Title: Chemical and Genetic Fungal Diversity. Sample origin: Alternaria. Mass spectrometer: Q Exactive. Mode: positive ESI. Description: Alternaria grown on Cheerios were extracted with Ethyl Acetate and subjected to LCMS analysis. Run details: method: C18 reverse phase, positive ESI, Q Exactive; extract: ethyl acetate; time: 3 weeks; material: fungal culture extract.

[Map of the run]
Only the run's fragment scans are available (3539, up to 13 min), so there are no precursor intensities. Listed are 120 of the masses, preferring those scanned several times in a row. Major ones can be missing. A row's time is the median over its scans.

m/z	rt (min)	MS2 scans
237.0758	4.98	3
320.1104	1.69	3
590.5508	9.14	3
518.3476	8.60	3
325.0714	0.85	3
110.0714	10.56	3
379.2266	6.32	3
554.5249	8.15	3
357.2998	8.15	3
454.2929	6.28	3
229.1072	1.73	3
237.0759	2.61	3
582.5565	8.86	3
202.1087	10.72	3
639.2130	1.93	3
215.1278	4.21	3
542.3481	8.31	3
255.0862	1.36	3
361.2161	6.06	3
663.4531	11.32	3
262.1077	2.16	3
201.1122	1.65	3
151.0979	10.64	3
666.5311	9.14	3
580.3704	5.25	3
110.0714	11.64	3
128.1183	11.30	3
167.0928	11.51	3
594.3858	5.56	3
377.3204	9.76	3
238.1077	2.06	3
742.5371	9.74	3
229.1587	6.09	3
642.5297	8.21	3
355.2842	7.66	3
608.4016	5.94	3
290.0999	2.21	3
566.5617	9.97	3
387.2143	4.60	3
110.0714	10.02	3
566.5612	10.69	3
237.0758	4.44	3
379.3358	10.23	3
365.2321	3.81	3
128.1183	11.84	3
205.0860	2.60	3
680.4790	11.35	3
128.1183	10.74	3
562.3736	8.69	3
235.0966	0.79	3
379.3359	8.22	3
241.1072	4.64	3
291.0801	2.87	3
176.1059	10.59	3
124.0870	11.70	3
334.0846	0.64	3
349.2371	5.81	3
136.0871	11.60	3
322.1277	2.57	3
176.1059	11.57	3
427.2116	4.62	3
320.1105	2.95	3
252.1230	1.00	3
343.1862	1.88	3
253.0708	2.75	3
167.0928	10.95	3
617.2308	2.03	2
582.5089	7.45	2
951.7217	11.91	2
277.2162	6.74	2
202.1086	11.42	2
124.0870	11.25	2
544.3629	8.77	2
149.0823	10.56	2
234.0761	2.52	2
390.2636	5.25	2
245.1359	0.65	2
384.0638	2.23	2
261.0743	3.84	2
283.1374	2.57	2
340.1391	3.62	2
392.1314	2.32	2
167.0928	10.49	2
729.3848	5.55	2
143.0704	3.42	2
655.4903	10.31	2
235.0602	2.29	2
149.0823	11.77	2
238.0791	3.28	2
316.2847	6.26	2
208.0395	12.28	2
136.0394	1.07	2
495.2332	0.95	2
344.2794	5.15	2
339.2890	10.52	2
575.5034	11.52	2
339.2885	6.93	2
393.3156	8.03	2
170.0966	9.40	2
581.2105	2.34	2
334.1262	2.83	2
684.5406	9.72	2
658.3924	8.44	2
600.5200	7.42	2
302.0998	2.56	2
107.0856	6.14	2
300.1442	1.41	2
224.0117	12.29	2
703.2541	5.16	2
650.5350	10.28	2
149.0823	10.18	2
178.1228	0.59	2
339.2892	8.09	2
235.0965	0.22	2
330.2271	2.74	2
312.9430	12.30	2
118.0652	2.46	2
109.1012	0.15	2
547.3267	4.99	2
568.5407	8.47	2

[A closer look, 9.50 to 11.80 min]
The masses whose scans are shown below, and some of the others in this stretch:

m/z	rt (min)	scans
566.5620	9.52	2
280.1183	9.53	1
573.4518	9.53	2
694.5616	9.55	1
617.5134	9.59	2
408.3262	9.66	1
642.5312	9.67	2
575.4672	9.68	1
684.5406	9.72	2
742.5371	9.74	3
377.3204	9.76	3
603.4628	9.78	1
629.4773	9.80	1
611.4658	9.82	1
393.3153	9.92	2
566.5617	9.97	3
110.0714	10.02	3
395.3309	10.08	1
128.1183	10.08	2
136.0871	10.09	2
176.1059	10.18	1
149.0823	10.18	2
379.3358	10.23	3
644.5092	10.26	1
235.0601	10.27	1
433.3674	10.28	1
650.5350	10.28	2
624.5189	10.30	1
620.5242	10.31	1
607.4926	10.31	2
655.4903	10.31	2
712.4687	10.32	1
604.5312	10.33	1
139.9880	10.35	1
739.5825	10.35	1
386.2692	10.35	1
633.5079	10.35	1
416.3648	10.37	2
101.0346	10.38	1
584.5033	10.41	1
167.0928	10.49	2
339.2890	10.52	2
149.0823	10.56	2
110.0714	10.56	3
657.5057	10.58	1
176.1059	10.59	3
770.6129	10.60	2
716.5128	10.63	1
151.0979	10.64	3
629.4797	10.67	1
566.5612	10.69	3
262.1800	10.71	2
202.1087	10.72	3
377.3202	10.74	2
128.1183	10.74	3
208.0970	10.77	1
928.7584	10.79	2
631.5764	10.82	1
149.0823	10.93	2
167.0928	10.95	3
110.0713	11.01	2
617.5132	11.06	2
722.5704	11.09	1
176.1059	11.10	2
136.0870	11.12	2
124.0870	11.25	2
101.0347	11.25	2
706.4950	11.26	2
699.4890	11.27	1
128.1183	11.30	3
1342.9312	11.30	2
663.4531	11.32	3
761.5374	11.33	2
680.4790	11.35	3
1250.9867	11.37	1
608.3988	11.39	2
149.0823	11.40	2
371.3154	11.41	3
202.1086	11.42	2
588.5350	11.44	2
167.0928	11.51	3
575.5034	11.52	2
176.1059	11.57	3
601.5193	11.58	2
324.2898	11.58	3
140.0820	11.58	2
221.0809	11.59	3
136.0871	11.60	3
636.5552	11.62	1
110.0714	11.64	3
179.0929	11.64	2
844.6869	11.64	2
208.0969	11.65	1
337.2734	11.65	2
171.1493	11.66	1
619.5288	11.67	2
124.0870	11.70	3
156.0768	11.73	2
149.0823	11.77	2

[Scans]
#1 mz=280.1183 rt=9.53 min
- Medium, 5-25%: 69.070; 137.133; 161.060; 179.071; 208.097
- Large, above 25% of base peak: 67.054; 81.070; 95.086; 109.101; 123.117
Ion formula probably C14H18NO5+. Confidence 0.64.
Structure candidates for C14H17NO5 [M+H]+, most likely first:
  C=C1C(O)C2(C(=O)N1OC)C(=CCC)C=CC(=O)C2O, p=21%
  not listed, p=79%
Fragment ions:
  208.097 = C11H14NO3+ (C3H4O2 lost)
  179.071 = C10H11O3+ (C4H7NO2 lost)
  161.060 = C10H9O2+ (C4H9NO3 lost)
  123.117 = C9H15+ (C5H3NO5 lost)
  109.101 = C8H13+ (C6H5NO5 lost)
  95.086 = C7H11+ (C7H7NO5 lost)
  81.070 = C6H9+ (C8H9NO5 lost)
  69.070 = C5H9+
  67.054 = C5H7+

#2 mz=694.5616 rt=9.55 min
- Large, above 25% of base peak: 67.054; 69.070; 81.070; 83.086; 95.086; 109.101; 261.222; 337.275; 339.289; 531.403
Best formula C41H75NO7 as [M+H]+; not identified further.
Fragment ions:
  339.289 = C21H39O3+
  337.275 = C21H37O3+
  261.222 = C18H29O+
  109.101 = C8H13+
  95.086 = C7H11+
  83.086 = C6H11+
  81.070 = C6H9+
  69.070 = C5H9+
  67.054 = C5H7+

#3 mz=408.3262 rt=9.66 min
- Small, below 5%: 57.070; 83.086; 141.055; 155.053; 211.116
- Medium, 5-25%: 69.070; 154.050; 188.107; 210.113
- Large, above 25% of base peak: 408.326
Ion formula probably C28H42NO+. Confidence 0.77.
Fragment ions:
  408.326 = precursor
  188.107 = C12H14NO+
  83.086 = C6H11+
  69.070 = C5H9+
  57.070 = C4H9+

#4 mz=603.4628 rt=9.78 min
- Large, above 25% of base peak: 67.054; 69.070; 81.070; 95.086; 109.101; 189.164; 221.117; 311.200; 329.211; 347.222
Ion C37H63O6+, likely [M+H]+ of C37H62O6; structure open. Confidence 0.79.
Fragment ions:
  347.222 = C21H31O4+
  329.211 = C21H29O3+
  311.200 = C21H27O2+
  221.117 = C13H17O3+
  189.164 = C14H21+
  109.101 = C8H13+
  95.086 = C7H11+
  81.070 = C6H9+
  69.070 = C5H9+
  67.054 = C5H7+

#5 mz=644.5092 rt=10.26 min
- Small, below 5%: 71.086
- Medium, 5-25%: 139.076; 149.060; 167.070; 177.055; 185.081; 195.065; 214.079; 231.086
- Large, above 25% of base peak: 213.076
Ion C36H70NO8+, likely [M+NH4]+ of C36H66O8; structure open. Confidence 0.77.
Fragment ions:
  231.086 = C10H15O6+
  213.076 = C10H13O5+
  195.065 = C10H11O4+
  185.081 = C9H13O4+
  177.055 = C10H9O3+
  167.070 = C9H11O3+
  149.060 = C9H9O2+
  139.076 = C8H11O2+
  71.086 = C5H11+

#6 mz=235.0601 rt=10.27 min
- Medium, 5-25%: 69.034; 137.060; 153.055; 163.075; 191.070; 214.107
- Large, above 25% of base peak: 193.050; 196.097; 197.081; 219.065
Ion formula probably C12H11O5+.

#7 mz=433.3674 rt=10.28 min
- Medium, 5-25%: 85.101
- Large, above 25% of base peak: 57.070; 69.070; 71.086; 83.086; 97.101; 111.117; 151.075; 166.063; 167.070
Ion formula probably C28H49O3+. Confidence 0.76. Likely class: Prenol lipids. This scan alone may not settle the call.
Fragment ions:
  167.070 = C9H11O3+
  166.063 = C9H10O3+•
  151.075 = C9H11O2+
  111.117 = C8H15+
  97.101 = C7H13+
  85.101 = C6H13+
  83.086 = C6H11+
  71.086 = C5H11+
  69.070 = C5H9+
  57.070 = C4H9+

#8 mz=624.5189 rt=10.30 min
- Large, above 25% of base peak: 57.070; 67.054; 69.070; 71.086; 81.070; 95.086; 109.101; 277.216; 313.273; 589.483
Ion formula probably C37H70NO6+.
Fragment ions:
  589.483 = C37H65O5+ (H2O + NH3 lost)
  313.273 = C19H37O3+
  277.216 = C18H29O2+
  109.101 = C8H13+
  95.086 = C7H11+
  81.070 = C6H9+
  71.086 = C5H11+
  69.070 = C5H9+
  67.054 = C5H7+
  57.070 = C4H9+

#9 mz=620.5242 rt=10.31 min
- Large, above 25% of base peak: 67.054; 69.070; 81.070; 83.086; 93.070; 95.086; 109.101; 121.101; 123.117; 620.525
Ion C38H70NO5+, likely [M+NH4]+ of C38H66O5; structure open. Confidence 0.78.
Fragment ions:
  620.525 = precursor
  123.117 = C9H15+
  109.101 = C8H13+
  95.086 = C7H11+
  93.070 = C7H9+
  83.086 = C6H11+
  81.070 = C6H9+
  69.070 = C5H9+
  67.054 = C5H7+

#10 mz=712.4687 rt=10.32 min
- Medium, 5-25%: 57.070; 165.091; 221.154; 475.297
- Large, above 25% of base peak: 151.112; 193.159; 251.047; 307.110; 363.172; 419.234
By mass alone: 165.091 C10H13O2+, 151.112 C10H15O+, 57.070 C4H9+. No confident formula. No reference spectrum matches.

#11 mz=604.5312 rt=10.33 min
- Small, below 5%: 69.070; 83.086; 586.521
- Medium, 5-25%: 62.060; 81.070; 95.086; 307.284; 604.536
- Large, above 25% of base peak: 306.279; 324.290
Ion formula probably C38H70NO4+. This scan alone may not settle the call. Confidence 0.87.
Fragment ions:
  604.536 = precursor
  324.290 = C20H38NO2+
  306.279 = C20H36NO+
  95.086 = C7H11+
  81.070 = C6H9+
  69.070 = C5H9+
  62.060 = C2H8NO+

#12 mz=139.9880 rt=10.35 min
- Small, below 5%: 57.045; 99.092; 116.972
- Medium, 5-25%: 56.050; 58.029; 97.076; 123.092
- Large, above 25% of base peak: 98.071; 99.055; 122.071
No confident formula. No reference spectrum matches.

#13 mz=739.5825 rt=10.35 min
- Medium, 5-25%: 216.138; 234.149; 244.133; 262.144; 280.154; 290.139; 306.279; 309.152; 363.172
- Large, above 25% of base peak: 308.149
No confident formula. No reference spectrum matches.

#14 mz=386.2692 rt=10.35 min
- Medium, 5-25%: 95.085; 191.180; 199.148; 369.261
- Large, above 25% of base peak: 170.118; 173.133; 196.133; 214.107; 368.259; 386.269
Ion C24H36NO3+, likely [M+H]+ of C24H35NO3; structure open. Confidence 0.91.
Fragment ions:
  386.269 = precursor
  368.259 = C24H34NO2+ (H2O lost)
  199.148 = C15H19+ (C9H17NO3 lost)
  196.133 = C11H18NO2+ (C13H18O lost)
  191.180 = C14H23+ (C10H13NO3 lost)
  173.133 = C13H17+
  170.118 = C9H16NO2+
  95.085 = C7H11+

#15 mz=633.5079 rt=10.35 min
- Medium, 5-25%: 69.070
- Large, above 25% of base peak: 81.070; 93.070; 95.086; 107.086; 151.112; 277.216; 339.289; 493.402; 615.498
Ion formula probably C39H69O6+.
Fragment ions:
  615.498 = C39H67O5+ (H2O lost)
  339.289 = C21H39O3+
  277.216 = C18H29O2+
  151.112 = C10H15O+
  107.086 = C8H11+
  95.086 = C7H11+
  93.070 = C7H9+
  81.070 = C6H9+
  69.070 = C5H9+

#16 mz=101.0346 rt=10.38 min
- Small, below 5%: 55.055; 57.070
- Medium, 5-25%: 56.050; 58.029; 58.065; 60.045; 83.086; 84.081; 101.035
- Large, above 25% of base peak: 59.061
Ion C3H5N2O2+, likely [M+H]+ of C3H4N2O2; structure open. Much of the strong signal is not assigned to this ion.

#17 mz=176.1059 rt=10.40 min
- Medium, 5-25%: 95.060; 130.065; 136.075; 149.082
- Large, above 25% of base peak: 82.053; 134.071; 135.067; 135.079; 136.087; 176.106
Mass differences fit C2H6O to 130.065. By mass alone: 149.082 C7H9N4+, 136.087 C7H10N3+, 135.067 C6H7N4+, 134.071 C7H8N3+, 130.065 C9H8N+. No confident formula. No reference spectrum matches.

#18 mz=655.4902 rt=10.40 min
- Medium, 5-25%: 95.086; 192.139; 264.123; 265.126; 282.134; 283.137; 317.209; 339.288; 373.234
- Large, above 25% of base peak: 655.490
Ion formula probably C39H68NaO6+.
Fragment ions:
  655.490 = precursor
  373.234 = C21H34NaO4+
  339.288 = C19H40NaO3+
  317.209 = C18H30NaO3+
  95.086 = C7H11+

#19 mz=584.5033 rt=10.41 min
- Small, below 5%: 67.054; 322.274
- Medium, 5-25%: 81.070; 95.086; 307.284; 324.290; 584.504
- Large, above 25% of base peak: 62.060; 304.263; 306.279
Ion C38H66NO3+, likely [M+H]+ of C38H65NO3; structure open. Confidence 0.71.
Structure candidates for C38H65NO3 [M+H]+, most likely first:
  CCC=CCC=CCC=CCCCCCCCC(=O)OCCNC(=O)CCCCCCCC=CCC=CCCCCC (in silico), p=10%
  CCC=CCC=CCC=CCCCCCCCC(=O)N(CCO)C(=O)CCCCCCCC=CCC=CCCCCC (in silico), p=5%
  not listed, p=85%
Fragment ions:
  584.504 = precursor
  324.290 = C20H38NO2+
  322.274 = C20H36NO2+
  306.279 = C20H36NO+
  304.263 = C20H34NO+
  95.086 = C7H11+
  81.070 = C6H9+
  67.054 = C5H7+
  62.060 = C2H8NO+

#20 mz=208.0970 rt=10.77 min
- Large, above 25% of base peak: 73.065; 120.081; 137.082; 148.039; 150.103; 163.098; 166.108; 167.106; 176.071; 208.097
The ion is C11H14NO3+.

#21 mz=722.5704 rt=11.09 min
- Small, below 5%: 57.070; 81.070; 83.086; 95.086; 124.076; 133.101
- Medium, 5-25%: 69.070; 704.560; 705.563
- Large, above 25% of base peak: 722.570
Mass differences fit H2O to 704.560. By mass alone: 133.101 C10H13+, 124.076 C7H10NO+, 95.086 C7H11+, 83.086 C6H11+, 81.070 C6H9+, 69.070 C5H9+, 57.070 C4H9+. No confident formula. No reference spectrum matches.

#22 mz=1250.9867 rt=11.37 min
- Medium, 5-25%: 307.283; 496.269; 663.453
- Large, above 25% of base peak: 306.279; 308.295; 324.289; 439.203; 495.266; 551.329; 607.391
No confident formula. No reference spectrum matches.

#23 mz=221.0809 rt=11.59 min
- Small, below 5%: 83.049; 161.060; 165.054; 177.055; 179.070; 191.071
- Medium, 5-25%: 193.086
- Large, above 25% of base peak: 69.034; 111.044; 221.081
The ion is C12H13O4+. Confidence 0.99.
Fragment ions:
  221.081 = precursor
  193.086 = C11H13O3+ (CO lost)
  191.071 = C11H11O3+ (CH2O lost)
  179.070 = C10H11O3+ (C2H2O lost)
  177.055 = C10H9O3+ (C2H4O lost)
  165.054 = C9H9O3+ (C3H4O lost)
  161.060 = C10H9O2+ (C2H4O2 lost)
  111.044 = C6H7O2+ (C6H6O2 lost)
  83.049 = C5H7O+ (C7H6O3 lost)
  69.034 = C4H5O+ (C8H8O3 lost)

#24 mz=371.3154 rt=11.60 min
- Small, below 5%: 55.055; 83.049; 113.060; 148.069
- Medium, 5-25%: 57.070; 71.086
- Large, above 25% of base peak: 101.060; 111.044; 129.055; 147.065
Neutral formula C22H42O4 ([M+H]+); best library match Di(2-ethylhexyl) adipate, SMILES CCCCC(CC)COC(=O)CCCCC(=O)OCC(CC)CCCC.
Fragment ions:
  147.065 = C6H11O4+
  129.055 = C6H9O3+
  111.044 = C6H7O2+
  101.060 = C5H9O2+
  71.086 = C5H11+
  57.070 = C4H9+ from *CCCC
  55.055 = C4H7+

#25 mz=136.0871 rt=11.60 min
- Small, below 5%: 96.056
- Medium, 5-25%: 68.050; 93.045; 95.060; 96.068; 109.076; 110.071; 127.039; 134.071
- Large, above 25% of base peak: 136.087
The ion is C7H10N3+. Confidence 1.00.
Fragment ions:
  136.087 = precursor
  110.071 = C5H8N3+ (C2H2 lost)
  109.076 = C6H9N2+ (HCN lost)
  96.056 = C4H6N3+ (C3H4 lost)
  95.060 = C5H7N2+ (C2H3N lost)
  93.045 = C5H5N2+ (C2H5N lost)
  68.050 = C4H6N+ (C3H4N2 lost)

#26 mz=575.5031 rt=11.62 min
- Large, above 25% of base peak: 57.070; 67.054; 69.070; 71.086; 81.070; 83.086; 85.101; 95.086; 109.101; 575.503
Ion C37H67O4+, likely [M+H-H2O]+ of C37H68O5; structure open. Confidence 0.95. Likely class: Glycerolipids.
Fragment ions:
  575.503 = precursor
  109.101 = C8H13+
  95.086 = C7H11+
  85.101 = C6H13+
  83.086 = C6H11+
  81.070 = C6H9+
  71.086 = C5H11+
  69.070 = C5H9+
  67.054 = C5H7+
  57.070 = C4H9+

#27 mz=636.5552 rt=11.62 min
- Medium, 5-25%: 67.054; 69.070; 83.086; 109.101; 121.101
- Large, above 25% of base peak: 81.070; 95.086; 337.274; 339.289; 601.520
[M+NH4]+ of DG 18:1_18:2, C39H70O5 (rule-based lipid annotation). Double-bond positions are not determined.
Fragment ions:
  601.520 = C39H69O4+ (H2O + NH3 lost)
  339.289 = C21H39O3+
  337.274 = C21H37O3+
  109.101 = C8H13+
  95.086 = C7H11+
  83.086 = C6H11+
  81.070 = C6H9+
  69.070 = C5H9+
  67.054 = C5H7+

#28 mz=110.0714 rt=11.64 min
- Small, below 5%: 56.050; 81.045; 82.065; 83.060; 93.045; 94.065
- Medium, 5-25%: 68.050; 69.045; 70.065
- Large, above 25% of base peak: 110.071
The ion is C5H8N3+. Confidence 1.00.
Fragment ions:
  110.071 = precursor
  93.045 = C5H5N2+ (NH3 lost)
  83.060 = C4H7N2+ (HCN lost)
  81.045 = C4H5N2+ (CH3N lost)
  70.065 = C4H8N+ (CN2 lost)
  69.045 = C3H5N2+ (C2H3N lost)
  68.050 = C4H6N+ (CH2N2 lost)
  56.050 = C3H6N+ (C2H2N2 lost)

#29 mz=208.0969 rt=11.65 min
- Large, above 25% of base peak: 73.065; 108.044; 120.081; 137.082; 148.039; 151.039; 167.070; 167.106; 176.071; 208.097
The ion is C11H14NO3+. Confidence 0.99.
Fragment ions:
  208.097 = precursor
  176.071 = C10H10NO2+ (CH4O lost)
  167.070 = C9H11O3+ (C2H3N lost)
  151.039 = C8H7O3+ (C3H7N lost)
  148.039 = C8H6NO2+ (C3H8O lost)
  120.081 = C8H10N+ (C3H4O3 lost)
  108.044 = C6H6NO+ (C5H8O2 lost)
  73.065 = C4H9O+ (C7H5NO2 lost)

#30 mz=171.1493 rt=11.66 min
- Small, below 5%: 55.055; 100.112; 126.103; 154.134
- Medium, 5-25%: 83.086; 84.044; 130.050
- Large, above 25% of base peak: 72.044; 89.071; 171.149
Ion C9H19N2O+, likely [M+H]+ of C9H18N2O; structure open. Confidence 0.92.
Structure candidates for C9H18N2O [M+H]+, most likely first:
  3-Cyclohexyl-1,1-dimethylurea, CN(C)C(=O)NC1CCCCC1, p=14%
  not listed, p=86%
Fragment ions:
  171.149 = precursor
  100.112 = C6H14N+ (C3H5NO lost)
  89.071 = C3H9N2O+ (C6H10 lost)
  84.044 = C4H6NO+ (C5H13N lost)
  83.086 = C6H11+ (C3H8N2O lost)
  72.044 = C3H6NO+ (C6H13N lost)
  55.055 = C4H7+ (C5H12N2O lost)

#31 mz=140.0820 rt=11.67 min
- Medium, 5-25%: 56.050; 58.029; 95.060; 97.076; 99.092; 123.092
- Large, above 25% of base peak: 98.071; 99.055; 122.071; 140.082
The ion is C6H10N3O+. Confidence 0.99.
Fragment ions:
  140.082 = precursor
  122.071 = C6H8N3+ (H2O lost)
  99.055 = C4H7N2O+ (C2H3N lost)
  98.071 = C4H8N3+ (C2H2O lost)
  97.076 = C5H9N2+ (HNCO lost)
  95.060 = C5H7N2+ (CH3NO lost)
  58.029 = C2H4NO+ (C4H6N2 lost)
  56.050 = C3H6N+ (C3H4N2O lost)

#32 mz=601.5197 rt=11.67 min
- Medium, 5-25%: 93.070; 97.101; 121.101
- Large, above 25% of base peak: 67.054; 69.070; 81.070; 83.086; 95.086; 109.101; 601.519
Elutes with scan 27, and together they fit one molecule, C39H70O5, as [M+NH4]+ there and [M+H-H2O]+ here. That would make the ion C39H69O4+.
Fragment ions:
  601.519 = precursor
  109.101 = C8H13+
  97.101 = C7H13+
  95.086 = C7H11+
  93.070 = C7H9+
  83.086 = C6H11+
  81.070 = C6H9+
  69.070 = C5H9+
  67.054 = C5H7+

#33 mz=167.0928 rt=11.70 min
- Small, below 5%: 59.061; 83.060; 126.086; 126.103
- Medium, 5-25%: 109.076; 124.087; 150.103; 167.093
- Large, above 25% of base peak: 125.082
Ion C7H11N4O+, likely [M+H]+ of C7H10N4O; structure open. Confidence 0.95. Likely class: Organonitrogen compounds.
Structure candidates for C7H10N4O [M+H]+, most likely first:
  CC(=O)Nc1nc(C)nc(C)n1 (in silico), p=6%
  CC(=O)Nc1nnc(C)c(C)n1 (in silico), p=5%
  N-[6-(methylamino)pyrimidin-4-yl]acetamide, CNc1cc(NC(C)=O)ncn1, p=4%
  not listed, p=85%
Fragment ions:
  167.093 = precursor
  125.082 = C5H9N4+ (C2H2O lost)
  124.087 = C6H10N3+ (HNCO lost)
  109.076 = C6H9N2+ (CH2N2O lost)

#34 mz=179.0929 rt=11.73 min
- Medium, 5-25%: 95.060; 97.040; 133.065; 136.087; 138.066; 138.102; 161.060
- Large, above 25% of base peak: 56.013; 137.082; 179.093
The ion is C8H11N4O+. Confidence 0.97.
Structure candidates for C8H10N4O [M+H]+, most likely first:
  5-methyl-3-[(5-methylpyrazol-1-yl)methyl]-1,2,4-oxadiazole, Cc1nc(Cn2nccc2C)no1, p=15%
  5-methyl-3-[(3-methylpyrazol-1-yl)methyl]-1,2,4-oxadiazole, Cc1ccn(Cc2noc(C)n2)n1, p=5%
  not listed, p=80%
Fragment ions:
  179.093 = precursor
  138.066 = C6H8N3O+ (C2H3N lost)
  137.082 = C6H9N4+ (C2H2O lost)
  136.087 = C7H10N3+ (HNCO lost)
  97.040 = C4H5N2O+ (C4H6N2 lost)
  95.060 = C5H7N2+ (C3H4N2O lost)
  56.013 = C2H2NO+ (C6H9N3 lost)

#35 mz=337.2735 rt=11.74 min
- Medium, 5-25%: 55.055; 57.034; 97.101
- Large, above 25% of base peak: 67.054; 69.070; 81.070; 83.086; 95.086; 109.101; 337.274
The ion is C21H37O3+. Confidence 1.00.
Fragment ions:
  337.274 = precursor
  109.101 = C8H13+
  97.101 = C7H13+
  95.086 = C7H11+
  83.086 = C6H11+
  81.070 = C6H9+
  69.070 = C5H9+
  67.054 = C5H7+
  57.034 = C3H5O+
  55.055 = C4H7+

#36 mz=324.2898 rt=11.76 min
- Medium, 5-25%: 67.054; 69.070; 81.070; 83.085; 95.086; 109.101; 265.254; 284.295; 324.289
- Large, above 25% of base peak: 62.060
[M+H]+ of NAE 18:2, C20H37NO2. Confidence 0.96.
Fragment ions:
  324.289 = precursor
  265.254 = C18H33O+ (C2H5NO lost)
  109.101 = C8H13+
  95.086 = C7H11+
  83.085 = C6H11+
  81.070 = C6H9+
  69.070 = C5H9+
  67.054 = C5H7+
  62.060 = C2H8NO+

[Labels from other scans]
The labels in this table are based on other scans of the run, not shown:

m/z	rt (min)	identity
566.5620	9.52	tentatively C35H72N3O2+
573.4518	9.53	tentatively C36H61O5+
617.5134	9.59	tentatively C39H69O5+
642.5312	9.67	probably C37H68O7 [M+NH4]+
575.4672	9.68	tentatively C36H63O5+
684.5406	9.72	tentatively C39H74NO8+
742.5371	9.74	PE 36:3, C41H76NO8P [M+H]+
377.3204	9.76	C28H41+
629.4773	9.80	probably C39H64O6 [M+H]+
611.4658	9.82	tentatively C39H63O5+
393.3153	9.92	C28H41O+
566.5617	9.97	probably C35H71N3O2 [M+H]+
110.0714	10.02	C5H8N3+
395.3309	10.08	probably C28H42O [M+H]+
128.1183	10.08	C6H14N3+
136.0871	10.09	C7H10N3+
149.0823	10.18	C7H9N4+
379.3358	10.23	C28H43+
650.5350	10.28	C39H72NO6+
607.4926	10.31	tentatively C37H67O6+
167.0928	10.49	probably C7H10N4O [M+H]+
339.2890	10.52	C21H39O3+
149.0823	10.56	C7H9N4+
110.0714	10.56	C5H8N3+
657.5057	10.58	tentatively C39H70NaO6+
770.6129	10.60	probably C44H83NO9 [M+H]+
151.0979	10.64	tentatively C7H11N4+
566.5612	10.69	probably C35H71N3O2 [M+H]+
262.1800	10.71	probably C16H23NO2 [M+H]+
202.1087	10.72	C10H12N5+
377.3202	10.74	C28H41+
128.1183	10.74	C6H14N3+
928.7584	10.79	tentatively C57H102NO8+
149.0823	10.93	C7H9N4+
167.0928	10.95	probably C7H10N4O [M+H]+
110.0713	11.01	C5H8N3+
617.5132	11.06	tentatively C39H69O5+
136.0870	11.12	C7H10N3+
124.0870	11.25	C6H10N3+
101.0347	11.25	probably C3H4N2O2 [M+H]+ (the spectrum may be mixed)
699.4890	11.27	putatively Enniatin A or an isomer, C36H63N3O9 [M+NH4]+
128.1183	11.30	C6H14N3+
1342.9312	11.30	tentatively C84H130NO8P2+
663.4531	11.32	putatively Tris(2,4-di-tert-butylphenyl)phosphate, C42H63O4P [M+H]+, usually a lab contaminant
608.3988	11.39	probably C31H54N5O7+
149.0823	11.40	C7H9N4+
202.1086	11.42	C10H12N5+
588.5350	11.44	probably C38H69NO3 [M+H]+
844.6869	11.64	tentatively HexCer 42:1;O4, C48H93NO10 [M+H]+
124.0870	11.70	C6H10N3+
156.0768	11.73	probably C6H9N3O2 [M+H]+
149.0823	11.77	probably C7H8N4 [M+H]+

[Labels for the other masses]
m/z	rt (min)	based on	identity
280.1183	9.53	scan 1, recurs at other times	tentatively C14H18NO5+ (perhaps background, or a peak's tail)
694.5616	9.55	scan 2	probably C41H75NO7 [M+H]+
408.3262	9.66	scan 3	tentatively C28H42NO+
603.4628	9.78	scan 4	probably C37H62O6 [M+H]+
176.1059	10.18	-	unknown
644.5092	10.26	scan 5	probably C36H66O8 [M+NH4]+
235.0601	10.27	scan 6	tentatively C12H11O5+
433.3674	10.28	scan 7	tentatively C28H49O3+
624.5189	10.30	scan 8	tentatively C37H70NO6+
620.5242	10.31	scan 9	probably C38H66O5 [M+NH4]+
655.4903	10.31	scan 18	tentatively C39H68NaO6+
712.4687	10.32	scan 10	unknown
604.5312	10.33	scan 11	tentatively C38H70NO4+
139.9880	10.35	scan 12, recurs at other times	unknown (perhaps background, or a peak's tail)
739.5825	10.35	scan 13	unknown
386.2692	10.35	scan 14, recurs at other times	probably C24H35NO3 [M+H]+ (perhaps background, or a peak's tail)
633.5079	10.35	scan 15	tentatively C39H69O6+
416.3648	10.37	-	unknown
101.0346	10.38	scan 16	probably C3H4N2O2 [M+H]+ (the spectrum may be mixed)
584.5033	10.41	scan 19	probably C38H65NO3 [M+H]+
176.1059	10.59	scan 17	unknown
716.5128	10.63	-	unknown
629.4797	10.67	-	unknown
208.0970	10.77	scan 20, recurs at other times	probably C11H14NO3+ (perhaps background, or a peak's tail)
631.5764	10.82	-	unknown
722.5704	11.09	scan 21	unknown
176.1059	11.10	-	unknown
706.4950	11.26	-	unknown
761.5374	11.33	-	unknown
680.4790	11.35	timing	probably [M+NH4]+ of the molecule that gives 663.4531 (putatively Tris(2,4-di-tert-butylphenyl)phosphate), usually a lab contaminant
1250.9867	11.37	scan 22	unknown
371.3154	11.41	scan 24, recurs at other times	putatively Di(2-ethylhexyl) adipate, C22H42O4 [M+H]+, usually a lab contaminant (perhaps background, or a peak's tail)
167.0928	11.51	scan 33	probably C7H10N4O [M+H]+
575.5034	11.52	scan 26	probably C37H68O5 [M+H-H2O]+
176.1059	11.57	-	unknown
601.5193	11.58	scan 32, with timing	probably [M+H-H2O]+ of the molecule that gives 636.5552 (DG 18:1_18:2)
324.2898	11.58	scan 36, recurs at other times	NAE 18:2, C20H37NO2 [M+H]+ (perhaps background, or a peak's tail)
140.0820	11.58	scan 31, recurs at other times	C6H10N3O+ (perhaps background, or a peak's tail)
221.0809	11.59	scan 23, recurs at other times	C12H13O4+ (perhaps background, or a peak's tail)
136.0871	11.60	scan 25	C7H10N3+
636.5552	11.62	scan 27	DG 18:1_18:2, C39H70O5 [M+NH4]+
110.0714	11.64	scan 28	C5H8N3+
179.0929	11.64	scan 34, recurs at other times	C8H11N4O+ (perhaps background, or a peak's tail)
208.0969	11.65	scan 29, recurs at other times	C11H14NO3+ (perhaps background, or a peak's tail)
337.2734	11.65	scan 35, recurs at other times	C21H37O3+ (perhaps background, or a peak's tail)
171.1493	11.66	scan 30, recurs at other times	probably C9H18N2O [M+H]+ (perhaps background, or a peak's tail)
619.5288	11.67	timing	probably [M+H]+ of the molecule that gives 636.5552 (DG 18:1_18:2)

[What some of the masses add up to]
- At 11.32 min, 2 masses probably come from one molecule, putatively Tris(2,4-di-tert-butylphenyl)phosphate (C42H63O4P), usually a lab contaminant: 663.4531 [M+H]+ and 680.4790 [M+NH4]+.
- At 11.62 min, 3 masses probably come from one molecule, DG 18:1_18:2 (C39H70O5): 636.5552 [M+NH4]+, 619.5288 [M+H]+ and 601.5193 [M+H-H2O]+.